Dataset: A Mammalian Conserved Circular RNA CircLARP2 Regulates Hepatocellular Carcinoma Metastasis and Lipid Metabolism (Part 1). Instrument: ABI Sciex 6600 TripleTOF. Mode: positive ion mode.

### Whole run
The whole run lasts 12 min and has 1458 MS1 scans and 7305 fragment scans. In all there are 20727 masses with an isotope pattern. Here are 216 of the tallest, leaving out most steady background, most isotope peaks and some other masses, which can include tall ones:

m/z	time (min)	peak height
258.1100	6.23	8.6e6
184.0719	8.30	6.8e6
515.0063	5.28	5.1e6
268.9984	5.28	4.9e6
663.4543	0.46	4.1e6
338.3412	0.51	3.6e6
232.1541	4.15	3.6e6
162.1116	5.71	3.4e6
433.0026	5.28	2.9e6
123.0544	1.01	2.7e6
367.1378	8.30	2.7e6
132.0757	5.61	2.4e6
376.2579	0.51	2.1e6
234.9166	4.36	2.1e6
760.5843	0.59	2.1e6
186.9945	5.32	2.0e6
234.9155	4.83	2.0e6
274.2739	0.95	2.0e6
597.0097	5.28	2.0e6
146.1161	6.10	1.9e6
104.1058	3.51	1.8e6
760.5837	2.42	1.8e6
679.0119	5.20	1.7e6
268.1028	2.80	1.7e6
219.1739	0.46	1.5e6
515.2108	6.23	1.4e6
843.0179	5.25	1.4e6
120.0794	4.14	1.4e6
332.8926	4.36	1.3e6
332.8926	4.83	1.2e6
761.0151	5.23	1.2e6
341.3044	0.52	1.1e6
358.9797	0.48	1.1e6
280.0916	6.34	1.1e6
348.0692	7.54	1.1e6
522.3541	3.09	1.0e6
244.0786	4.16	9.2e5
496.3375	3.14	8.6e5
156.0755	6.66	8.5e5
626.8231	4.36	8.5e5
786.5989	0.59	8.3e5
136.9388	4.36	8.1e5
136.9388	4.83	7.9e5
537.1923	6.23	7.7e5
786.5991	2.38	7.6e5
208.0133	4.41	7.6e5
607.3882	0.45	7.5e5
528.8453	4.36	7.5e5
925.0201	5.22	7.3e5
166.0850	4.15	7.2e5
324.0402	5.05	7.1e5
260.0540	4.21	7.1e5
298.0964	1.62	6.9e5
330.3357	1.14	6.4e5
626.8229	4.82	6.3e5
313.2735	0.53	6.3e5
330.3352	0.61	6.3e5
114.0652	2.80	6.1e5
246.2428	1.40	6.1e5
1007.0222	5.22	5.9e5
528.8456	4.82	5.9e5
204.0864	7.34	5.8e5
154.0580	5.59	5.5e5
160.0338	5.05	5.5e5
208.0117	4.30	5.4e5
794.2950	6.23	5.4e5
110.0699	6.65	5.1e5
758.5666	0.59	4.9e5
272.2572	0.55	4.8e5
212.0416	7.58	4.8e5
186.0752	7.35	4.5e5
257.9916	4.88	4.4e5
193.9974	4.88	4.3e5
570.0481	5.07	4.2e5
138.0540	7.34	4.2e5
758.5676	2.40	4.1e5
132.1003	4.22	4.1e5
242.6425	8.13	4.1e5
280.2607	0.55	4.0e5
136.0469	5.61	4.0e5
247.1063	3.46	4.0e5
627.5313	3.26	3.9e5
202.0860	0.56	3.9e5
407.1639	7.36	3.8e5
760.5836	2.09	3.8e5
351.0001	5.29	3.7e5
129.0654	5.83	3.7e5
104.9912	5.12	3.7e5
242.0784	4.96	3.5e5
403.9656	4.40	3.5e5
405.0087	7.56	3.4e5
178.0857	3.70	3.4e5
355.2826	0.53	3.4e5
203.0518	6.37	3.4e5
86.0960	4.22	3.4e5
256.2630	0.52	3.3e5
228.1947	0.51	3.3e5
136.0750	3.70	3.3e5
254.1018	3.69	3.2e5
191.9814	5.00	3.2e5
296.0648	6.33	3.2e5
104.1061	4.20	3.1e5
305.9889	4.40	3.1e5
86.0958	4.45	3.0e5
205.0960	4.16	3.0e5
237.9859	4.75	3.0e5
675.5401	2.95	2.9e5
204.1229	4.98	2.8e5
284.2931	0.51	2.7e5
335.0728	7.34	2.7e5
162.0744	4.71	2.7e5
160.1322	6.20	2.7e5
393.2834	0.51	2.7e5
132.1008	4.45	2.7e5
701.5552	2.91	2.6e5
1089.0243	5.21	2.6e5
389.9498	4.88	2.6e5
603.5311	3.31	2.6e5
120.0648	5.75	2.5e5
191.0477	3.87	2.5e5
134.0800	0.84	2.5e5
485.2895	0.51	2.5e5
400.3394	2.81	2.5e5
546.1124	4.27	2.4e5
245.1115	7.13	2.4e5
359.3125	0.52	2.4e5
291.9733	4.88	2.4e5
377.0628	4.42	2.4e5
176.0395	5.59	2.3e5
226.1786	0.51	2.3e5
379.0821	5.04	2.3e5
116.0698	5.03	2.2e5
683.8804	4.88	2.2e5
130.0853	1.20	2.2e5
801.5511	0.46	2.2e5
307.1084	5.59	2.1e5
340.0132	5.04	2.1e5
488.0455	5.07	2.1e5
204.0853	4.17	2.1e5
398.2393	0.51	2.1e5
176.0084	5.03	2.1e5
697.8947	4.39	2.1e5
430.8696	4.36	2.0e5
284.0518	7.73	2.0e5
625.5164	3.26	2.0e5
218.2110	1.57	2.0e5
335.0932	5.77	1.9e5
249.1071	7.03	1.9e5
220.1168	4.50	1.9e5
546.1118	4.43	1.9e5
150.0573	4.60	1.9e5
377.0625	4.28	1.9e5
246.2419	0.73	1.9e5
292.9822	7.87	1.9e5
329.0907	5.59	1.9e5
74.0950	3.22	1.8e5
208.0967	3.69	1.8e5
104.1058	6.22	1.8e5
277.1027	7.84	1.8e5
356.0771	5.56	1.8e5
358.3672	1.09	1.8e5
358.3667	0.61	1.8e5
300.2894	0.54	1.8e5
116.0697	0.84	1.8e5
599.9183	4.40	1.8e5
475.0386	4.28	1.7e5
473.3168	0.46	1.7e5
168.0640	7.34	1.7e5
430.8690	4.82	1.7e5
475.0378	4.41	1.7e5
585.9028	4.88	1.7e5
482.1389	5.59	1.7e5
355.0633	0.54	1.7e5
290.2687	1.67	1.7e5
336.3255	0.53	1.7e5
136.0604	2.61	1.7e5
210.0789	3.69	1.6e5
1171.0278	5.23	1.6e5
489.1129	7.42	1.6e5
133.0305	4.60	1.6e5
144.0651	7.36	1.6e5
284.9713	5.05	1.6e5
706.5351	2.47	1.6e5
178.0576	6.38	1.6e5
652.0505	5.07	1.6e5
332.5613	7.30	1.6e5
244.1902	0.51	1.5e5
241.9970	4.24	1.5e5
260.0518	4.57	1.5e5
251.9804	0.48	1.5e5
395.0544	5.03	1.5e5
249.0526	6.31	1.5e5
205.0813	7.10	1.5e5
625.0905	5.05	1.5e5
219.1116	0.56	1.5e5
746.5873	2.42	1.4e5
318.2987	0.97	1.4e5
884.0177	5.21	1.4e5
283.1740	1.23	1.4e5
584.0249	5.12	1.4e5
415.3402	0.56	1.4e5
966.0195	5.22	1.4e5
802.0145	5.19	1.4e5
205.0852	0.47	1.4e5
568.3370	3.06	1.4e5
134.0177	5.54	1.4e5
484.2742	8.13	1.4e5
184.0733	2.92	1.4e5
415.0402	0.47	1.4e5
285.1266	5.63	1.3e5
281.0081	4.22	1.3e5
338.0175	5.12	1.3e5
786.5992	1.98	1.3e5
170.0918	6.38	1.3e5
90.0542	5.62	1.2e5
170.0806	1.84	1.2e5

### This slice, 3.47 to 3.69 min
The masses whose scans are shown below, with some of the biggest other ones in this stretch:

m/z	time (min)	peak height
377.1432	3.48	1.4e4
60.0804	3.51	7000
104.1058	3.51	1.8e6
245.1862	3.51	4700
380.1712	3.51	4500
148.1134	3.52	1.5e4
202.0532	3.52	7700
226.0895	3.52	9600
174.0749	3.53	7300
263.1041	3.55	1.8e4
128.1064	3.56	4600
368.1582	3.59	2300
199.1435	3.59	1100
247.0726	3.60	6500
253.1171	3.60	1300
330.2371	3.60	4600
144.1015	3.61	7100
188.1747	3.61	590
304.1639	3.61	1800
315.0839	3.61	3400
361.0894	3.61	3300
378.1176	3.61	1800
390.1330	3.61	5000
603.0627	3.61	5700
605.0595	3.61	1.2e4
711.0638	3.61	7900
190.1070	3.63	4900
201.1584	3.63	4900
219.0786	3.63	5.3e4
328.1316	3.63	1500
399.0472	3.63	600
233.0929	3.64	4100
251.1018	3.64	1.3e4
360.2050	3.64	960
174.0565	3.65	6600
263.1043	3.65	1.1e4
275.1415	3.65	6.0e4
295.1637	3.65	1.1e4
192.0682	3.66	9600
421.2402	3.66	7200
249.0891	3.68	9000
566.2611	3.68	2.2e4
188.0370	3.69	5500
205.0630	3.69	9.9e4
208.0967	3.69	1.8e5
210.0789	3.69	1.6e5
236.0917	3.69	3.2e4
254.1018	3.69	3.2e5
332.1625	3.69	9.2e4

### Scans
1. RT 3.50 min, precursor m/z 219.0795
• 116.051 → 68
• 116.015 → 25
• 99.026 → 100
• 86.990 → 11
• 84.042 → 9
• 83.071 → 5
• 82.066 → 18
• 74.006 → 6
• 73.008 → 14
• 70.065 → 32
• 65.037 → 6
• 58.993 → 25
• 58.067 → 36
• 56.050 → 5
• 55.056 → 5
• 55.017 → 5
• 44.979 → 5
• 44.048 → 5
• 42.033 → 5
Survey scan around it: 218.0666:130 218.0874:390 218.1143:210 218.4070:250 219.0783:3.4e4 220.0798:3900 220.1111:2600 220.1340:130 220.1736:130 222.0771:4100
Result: C8H15N2O3S+; most likely C8H14N2O3S as [M+H]+. No structure assigned.
Annotated peaks: m/z 42.033 C2H4N+; m/z 44.979 CHS+; m/z 55.017 C3H3O+; m/z 56.050 C3H6N+; m/z 70.065 C4H8N+; m/z 74.006 C2H4NS+; m/z 82.066 C5H8N+; m/z 86.990 C3H3OS+; m/z 99.026 C5H7S+
Chance of each structure for C8H14N2O3S [M+H]+: 11% CC1(C)NC(C(=O)NCC(=O)O)CS1 (in silico); 6% CCC1NC(C(=O)NCC(=O)O)CS1 (in silico); 3% C=CCSCC(N)C(=O)NCC(=O)O (in silico); 80% not listed

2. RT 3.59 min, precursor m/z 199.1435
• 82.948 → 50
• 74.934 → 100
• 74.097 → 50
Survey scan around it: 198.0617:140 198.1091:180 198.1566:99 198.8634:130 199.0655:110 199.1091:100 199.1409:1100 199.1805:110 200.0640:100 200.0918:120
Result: Tentative composition C10H19N2O2+. This scan alone may not settle the call. Some main peaks are unassigned, so the spectrum may be mixed.

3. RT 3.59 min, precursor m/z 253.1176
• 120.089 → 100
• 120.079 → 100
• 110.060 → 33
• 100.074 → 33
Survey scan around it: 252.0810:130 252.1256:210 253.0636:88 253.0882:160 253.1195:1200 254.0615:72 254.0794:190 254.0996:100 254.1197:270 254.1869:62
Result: Likely Ser-phe, NC(CO)C(=O)NC(Cc1ccccc1)C(=O)O or a close isomer (C12H16N2O4, [M+H]+). This scan alone may not settle the call.
Annotated peaks: m/z 110.060 C6H8NO+
Chance of each structure for C12H16N2O4 [M+H]+: 28% Ser-phe, NC(CO)C(=O)NC(Cc1ccccc1)C(=O)O; 9% H-Phe-Ser-OH, NC(Cc1ccccc1)C(=O)NC(CO)C(=O)O; 63% not listed

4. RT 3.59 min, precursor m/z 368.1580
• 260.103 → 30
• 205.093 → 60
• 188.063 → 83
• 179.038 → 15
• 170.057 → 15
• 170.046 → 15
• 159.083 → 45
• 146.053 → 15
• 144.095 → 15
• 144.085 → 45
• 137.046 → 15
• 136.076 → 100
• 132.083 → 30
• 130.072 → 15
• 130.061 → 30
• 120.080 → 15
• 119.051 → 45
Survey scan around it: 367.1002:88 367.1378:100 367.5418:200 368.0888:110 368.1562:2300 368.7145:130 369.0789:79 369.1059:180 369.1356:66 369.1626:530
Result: Tentatively YW dipeptide, NC(Cc1ccc(O)cc1)C(=O)NC(Cc1c[nH]c2ccccc12)C(=O)O or a related isomer (C20H21N3O4, [M+H]+). Likely class: Carboxylic acids and derivatives. This scan alone may not settle the call.
Annotated peaks: m/z 120.080 C8H10N+; m/z 130.061 C4H8N3O2+; m/z 136.076 C8H10NO+; m/z 170.046 C7H8NO4+; m/z 170.057 C6H8N3O3+; m/z 260.103 C13H14N3O3+

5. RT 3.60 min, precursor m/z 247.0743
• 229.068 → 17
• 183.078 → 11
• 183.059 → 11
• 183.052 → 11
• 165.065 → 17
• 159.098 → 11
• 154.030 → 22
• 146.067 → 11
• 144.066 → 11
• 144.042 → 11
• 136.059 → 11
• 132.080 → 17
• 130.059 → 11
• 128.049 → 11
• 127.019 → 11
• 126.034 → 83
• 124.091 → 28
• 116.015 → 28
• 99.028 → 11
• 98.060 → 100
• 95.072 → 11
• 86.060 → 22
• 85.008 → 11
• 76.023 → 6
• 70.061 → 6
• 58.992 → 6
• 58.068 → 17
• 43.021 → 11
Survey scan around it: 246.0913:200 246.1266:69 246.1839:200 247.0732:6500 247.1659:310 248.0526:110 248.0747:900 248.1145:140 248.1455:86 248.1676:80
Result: Neutral losses: CH2O2 + H2O to 183.059. Low-mass fragments fit 128.049 C9H6N+, 86.060 C4H8NO+. Ranked ion formulas (unconfirmed): C9H15N2O4S+, score 0.42. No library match.

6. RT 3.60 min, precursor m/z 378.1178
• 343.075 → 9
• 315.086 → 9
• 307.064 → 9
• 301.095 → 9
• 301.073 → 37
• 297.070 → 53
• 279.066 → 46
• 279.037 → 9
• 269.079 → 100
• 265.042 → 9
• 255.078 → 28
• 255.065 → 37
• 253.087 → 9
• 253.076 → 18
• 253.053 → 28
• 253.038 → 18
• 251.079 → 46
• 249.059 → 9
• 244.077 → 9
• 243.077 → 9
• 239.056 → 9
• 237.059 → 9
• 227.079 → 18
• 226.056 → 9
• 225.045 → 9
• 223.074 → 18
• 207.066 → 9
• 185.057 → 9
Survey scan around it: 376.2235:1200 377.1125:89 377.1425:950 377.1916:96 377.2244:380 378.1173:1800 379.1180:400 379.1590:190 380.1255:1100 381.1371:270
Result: Tentative composition C18H20NO8+.
Annotated peaks: m/z 207.066 C11H11O4+; m/z 223.074 C15H11O2+; m/z 226.056 C6H12NO8+; m/z 237.059 C8H13O8+; m/z 239.056 C11H11O6+; m/z 244.077 C17H10NO+; m/z 249.059 C9H13O8+; m/z 253.087 C16H13O3+; m/z 255.065 C15H11O4+; m/z 269.079 C16H13O4+; m/z 279.066 C17H11O4+; m/z 301.073 C16H13O6+; m/z 315.086 C17H15O6+

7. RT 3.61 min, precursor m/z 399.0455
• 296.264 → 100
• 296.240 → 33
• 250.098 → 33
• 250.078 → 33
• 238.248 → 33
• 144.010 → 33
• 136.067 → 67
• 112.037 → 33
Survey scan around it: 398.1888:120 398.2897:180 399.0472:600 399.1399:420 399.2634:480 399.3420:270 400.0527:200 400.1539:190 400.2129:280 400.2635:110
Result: Tentative composition C18H16KO8+. This ion alone may not settle the call. The spectrum may be mixed.

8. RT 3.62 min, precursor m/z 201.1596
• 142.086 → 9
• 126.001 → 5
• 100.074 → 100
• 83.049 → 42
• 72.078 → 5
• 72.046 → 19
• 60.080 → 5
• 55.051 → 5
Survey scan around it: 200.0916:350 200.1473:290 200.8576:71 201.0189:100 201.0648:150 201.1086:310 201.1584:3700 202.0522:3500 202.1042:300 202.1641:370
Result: Tentative composition C10H21N2O2+. This spectrum alone may not be enough to confirm it. Some main peaks are unassigned, so the spectrum may be mixed.

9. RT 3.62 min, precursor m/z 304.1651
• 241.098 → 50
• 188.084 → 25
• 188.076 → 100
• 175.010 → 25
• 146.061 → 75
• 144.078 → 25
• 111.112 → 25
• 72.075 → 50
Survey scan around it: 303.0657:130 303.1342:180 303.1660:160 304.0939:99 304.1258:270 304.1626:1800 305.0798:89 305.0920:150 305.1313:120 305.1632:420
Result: The ion is C16H22N3O3+. This scan alone may not settle the call.

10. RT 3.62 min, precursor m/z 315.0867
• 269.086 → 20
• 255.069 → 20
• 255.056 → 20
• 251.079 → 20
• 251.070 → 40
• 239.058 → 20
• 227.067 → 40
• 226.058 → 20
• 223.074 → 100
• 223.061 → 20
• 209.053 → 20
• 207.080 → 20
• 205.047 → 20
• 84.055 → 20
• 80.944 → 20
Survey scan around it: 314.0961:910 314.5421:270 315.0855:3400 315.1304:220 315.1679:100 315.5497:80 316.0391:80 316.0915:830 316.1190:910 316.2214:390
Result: Tentative composition C17H15O6+. Some main peaks are unassigned, so the spectrum may be mixed.

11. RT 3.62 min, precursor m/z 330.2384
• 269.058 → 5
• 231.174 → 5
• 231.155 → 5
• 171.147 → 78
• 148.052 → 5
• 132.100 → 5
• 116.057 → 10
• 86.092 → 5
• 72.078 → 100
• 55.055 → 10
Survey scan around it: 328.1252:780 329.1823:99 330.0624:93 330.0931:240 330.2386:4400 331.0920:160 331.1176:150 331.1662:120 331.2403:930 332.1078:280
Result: Tentative composition C16H32N3O4+. This scan alone may not settle the call. Some main peaks are unassigned, so the spectrum may be mixed.

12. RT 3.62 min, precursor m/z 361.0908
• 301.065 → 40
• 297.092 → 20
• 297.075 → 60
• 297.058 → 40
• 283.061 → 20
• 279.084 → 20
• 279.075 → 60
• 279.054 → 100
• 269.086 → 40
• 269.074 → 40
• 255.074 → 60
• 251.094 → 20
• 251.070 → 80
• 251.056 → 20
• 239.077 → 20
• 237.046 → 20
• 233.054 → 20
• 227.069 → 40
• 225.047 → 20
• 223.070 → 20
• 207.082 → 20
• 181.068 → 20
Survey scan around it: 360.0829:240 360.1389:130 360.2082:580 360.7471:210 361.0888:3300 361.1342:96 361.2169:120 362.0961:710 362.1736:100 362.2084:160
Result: Appears at about the same time as scan 7, and together they fit one molecule, C18H16O8, as [M+K]+ there and [M+H]+ here. So this ion is probably C18H17O8+.

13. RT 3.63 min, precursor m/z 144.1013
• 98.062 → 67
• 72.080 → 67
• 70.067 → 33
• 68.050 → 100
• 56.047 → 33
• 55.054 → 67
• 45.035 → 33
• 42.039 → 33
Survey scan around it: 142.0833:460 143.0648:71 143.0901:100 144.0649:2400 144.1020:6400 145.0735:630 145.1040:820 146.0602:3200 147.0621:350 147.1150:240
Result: Tentative composition C7H14NO2+.
Annotated peaks: m/z 55.054 C4H7+; m/z 68.050 C4H6N+; m/z 72.080 C4H10N+

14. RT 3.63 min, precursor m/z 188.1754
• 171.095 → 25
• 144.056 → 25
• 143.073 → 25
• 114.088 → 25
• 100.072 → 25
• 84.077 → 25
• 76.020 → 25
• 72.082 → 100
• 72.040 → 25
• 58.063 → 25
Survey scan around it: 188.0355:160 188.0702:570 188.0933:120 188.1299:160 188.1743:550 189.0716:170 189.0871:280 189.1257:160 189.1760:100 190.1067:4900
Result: C9H22N3O+; most likely C9H21N3O as [M+H]+. No structure assigned. Some main peaks are unassigned, so the spectrum may be mixed. The spectrum may be mixed.

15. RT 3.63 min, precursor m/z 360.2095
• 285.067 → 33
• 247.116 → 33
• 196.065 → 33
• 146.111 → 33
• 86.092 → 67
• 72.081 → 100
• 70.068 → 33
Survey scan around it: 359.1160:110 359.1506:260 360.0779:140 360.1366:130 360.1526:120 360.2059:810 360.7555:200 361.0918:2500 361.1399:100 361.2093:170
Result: Tentative composition C16H30N3O6+. This spectrum alone may not be enough to confirm it.

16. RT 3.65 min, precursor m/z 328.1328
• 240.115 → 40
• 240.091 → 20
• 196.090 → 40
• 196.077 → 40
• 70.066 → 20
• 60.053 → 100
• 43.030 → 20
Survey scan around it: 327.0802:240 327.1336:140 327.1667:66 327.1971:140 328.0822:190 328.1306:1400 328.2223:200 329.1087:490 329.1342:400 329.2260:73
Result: Neutral losses: C5H8O4 to 196.090. Low-mass fragments fit 70.066 C4H8N+. Possible markers: 70.066 (proline immonium). No formula scored well. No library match.

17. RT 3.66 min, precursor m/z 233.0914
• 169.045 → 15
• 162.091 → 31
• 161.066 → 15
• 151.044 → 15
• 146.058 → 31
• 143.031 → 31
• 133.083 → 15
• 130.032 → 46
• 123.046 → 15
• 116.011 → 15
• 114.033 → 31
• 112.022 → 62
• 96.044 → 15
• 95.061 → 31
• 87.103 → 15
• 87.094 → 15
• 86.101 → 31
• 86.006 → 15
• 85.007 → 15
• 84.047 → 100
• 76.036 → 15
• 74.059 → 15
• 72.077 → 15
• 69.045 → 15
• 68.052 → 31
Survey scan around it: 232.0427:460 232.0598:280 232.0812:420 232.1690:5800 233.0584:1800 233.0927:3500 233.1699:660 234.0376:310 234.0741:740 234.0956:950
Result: The ion is C12H13N2O3+. This ion alone may not settle the call. Some main peaks are unassigned, so the spectrum may be mixed.

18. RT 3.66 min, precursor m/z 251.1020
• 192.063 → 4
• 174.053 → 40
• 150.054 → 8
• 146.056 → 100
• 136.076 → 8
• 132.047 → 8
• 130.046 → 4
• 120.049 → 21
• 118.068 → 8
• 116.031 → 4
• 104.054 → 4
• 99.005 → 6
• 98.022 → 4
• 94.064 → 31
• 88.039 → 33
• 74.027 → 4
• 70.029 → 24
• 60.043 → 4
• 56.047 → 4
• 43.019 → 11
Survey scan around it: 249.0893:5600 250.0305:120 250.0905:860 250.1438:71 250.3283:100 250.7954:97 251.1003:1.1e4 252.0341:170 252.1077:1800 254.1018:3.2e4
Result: Likely 2-acetamido-4-(2-aminophenyl)-4-oxobutanoic acid, CC(=O)NC(CC(=O)c1ccccc1N)C(=O)O (C12H14N2O4, [M+H]+).
Annotated peaks: m/z 70.029 C3H4NO+; m/z 88.039 C3H6NO2+; m/z 94.064 C6H8N+ (piece *c1ccccc1N); m/z 98.022 C4H4NO2+; m/z 136.076 C8H10NO+ (piece *CC(=O)c1ccccc1N); m/z 150.054 C8H8NO2+; m/z 192.063 C10H10NO3+ (piece *C(CC(=O)c1ccccc1N)C(=O)O)
Chance of each structure for C12H14N2O4 [M+H]+: 84% 2-acetamido-4-(2-aminophenyl)-4-oxobutanoic acid, CC(=O)NC(CC(=O)c1ccccc1N)C(=O)O; 16% not listed

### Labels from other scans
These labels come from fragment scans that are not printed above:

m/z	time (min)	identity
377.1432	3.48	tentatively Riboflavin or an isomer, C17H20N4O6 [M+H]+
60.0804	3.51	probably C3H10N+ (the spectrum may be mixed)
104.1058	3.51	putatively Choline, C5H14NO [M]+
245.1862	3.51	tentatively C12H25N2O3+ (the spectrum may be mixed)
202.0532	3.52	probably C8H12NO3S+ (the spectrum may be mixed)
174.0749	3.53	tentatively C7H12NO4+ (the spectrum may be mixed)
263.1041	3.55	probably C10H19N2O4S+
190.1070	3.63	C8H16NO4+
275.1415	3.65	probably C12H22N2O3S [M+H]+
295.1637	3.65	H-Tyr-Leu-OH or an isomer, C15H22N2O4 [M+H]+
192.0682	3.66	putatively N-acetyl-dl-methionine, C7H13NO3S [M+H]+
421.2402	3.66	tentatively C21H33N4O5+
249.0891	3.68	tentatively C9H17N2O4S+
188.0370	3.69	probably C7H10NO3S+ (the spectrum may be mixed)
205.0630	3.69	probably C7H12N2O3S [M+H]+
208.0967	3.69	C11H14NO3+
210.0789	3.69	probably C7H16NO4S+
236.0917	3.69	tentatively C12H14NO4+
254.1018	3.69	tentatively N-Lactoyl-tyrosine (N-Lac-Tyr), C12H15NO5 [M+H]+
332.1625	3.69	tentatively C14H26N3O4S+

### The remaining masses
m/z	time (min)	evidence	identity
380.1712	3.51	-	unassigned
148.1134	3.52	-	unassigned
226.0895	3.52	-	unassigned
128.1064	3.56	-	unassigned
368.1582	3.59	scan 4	tentatively YW dipeptide or an isomer, C20H21N3O4 [M+H]+
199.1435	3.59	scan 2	tentatively C10H19N2O2+ (the spectrum may be mixed)
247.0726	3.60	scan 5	unassigned
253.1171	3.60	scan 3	likely Ser-phe or an isomer, C12H16N2O4 [M+H]+
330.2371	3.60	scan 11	tentatively C16H32N3O4+ (the spectrum may be mixed)
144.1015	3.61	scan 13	tentatively C7H14NO2+
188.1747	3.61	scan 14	probably C9H21N3O [M+H]+ (the spectrum may be mixed)
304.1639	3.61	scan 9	probably C16H22N3O3+
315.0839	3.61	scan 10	tentatively C17H15O6+ (the spectrum may be mixed)
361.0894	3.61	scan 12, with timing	probably [M+H]+ of the molecule that gives 399.0472 (tentatively C18H16O8)
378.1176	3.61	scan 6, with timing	probably [M+NH4]+ of the molecule that gives 399.0472 (tentatively C18H16O8)
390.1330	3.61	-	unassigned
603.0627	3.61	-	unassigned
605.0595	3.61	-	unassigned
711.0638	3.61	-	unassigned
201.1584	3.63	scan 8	tentatively C10H21N2O2+ (the spectrum may be mixed)
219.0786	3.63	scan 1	probably C8H14N2O3S [M+H]+
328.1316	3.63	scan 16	unassigned
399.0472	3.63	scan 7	tentatively C18H16KO8+ (the spectrum may be mixed), which with 361.0894 and 378.1176 fits [M+K]+ of C18H16O8
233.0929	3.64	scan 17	probably C12H13N2O3+ (the spectrum may be mixed)
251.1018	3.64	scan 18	likely 2-acetamido-4-(2-aminophenyl)-4-oxobutanoic acid, C12H14N2O4 [M+H]+
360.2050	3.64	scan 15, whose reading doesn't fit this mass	unassigned
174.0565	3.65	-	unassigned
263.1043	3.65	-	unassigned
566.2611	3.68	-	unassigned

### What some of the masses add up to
- At 3.63 min, 3 masses probably come from one molecule, C18H16O8: 399.0472 [M+K]+, 361.0894 [M+H]+ and 378.1176 [M+NH4]+.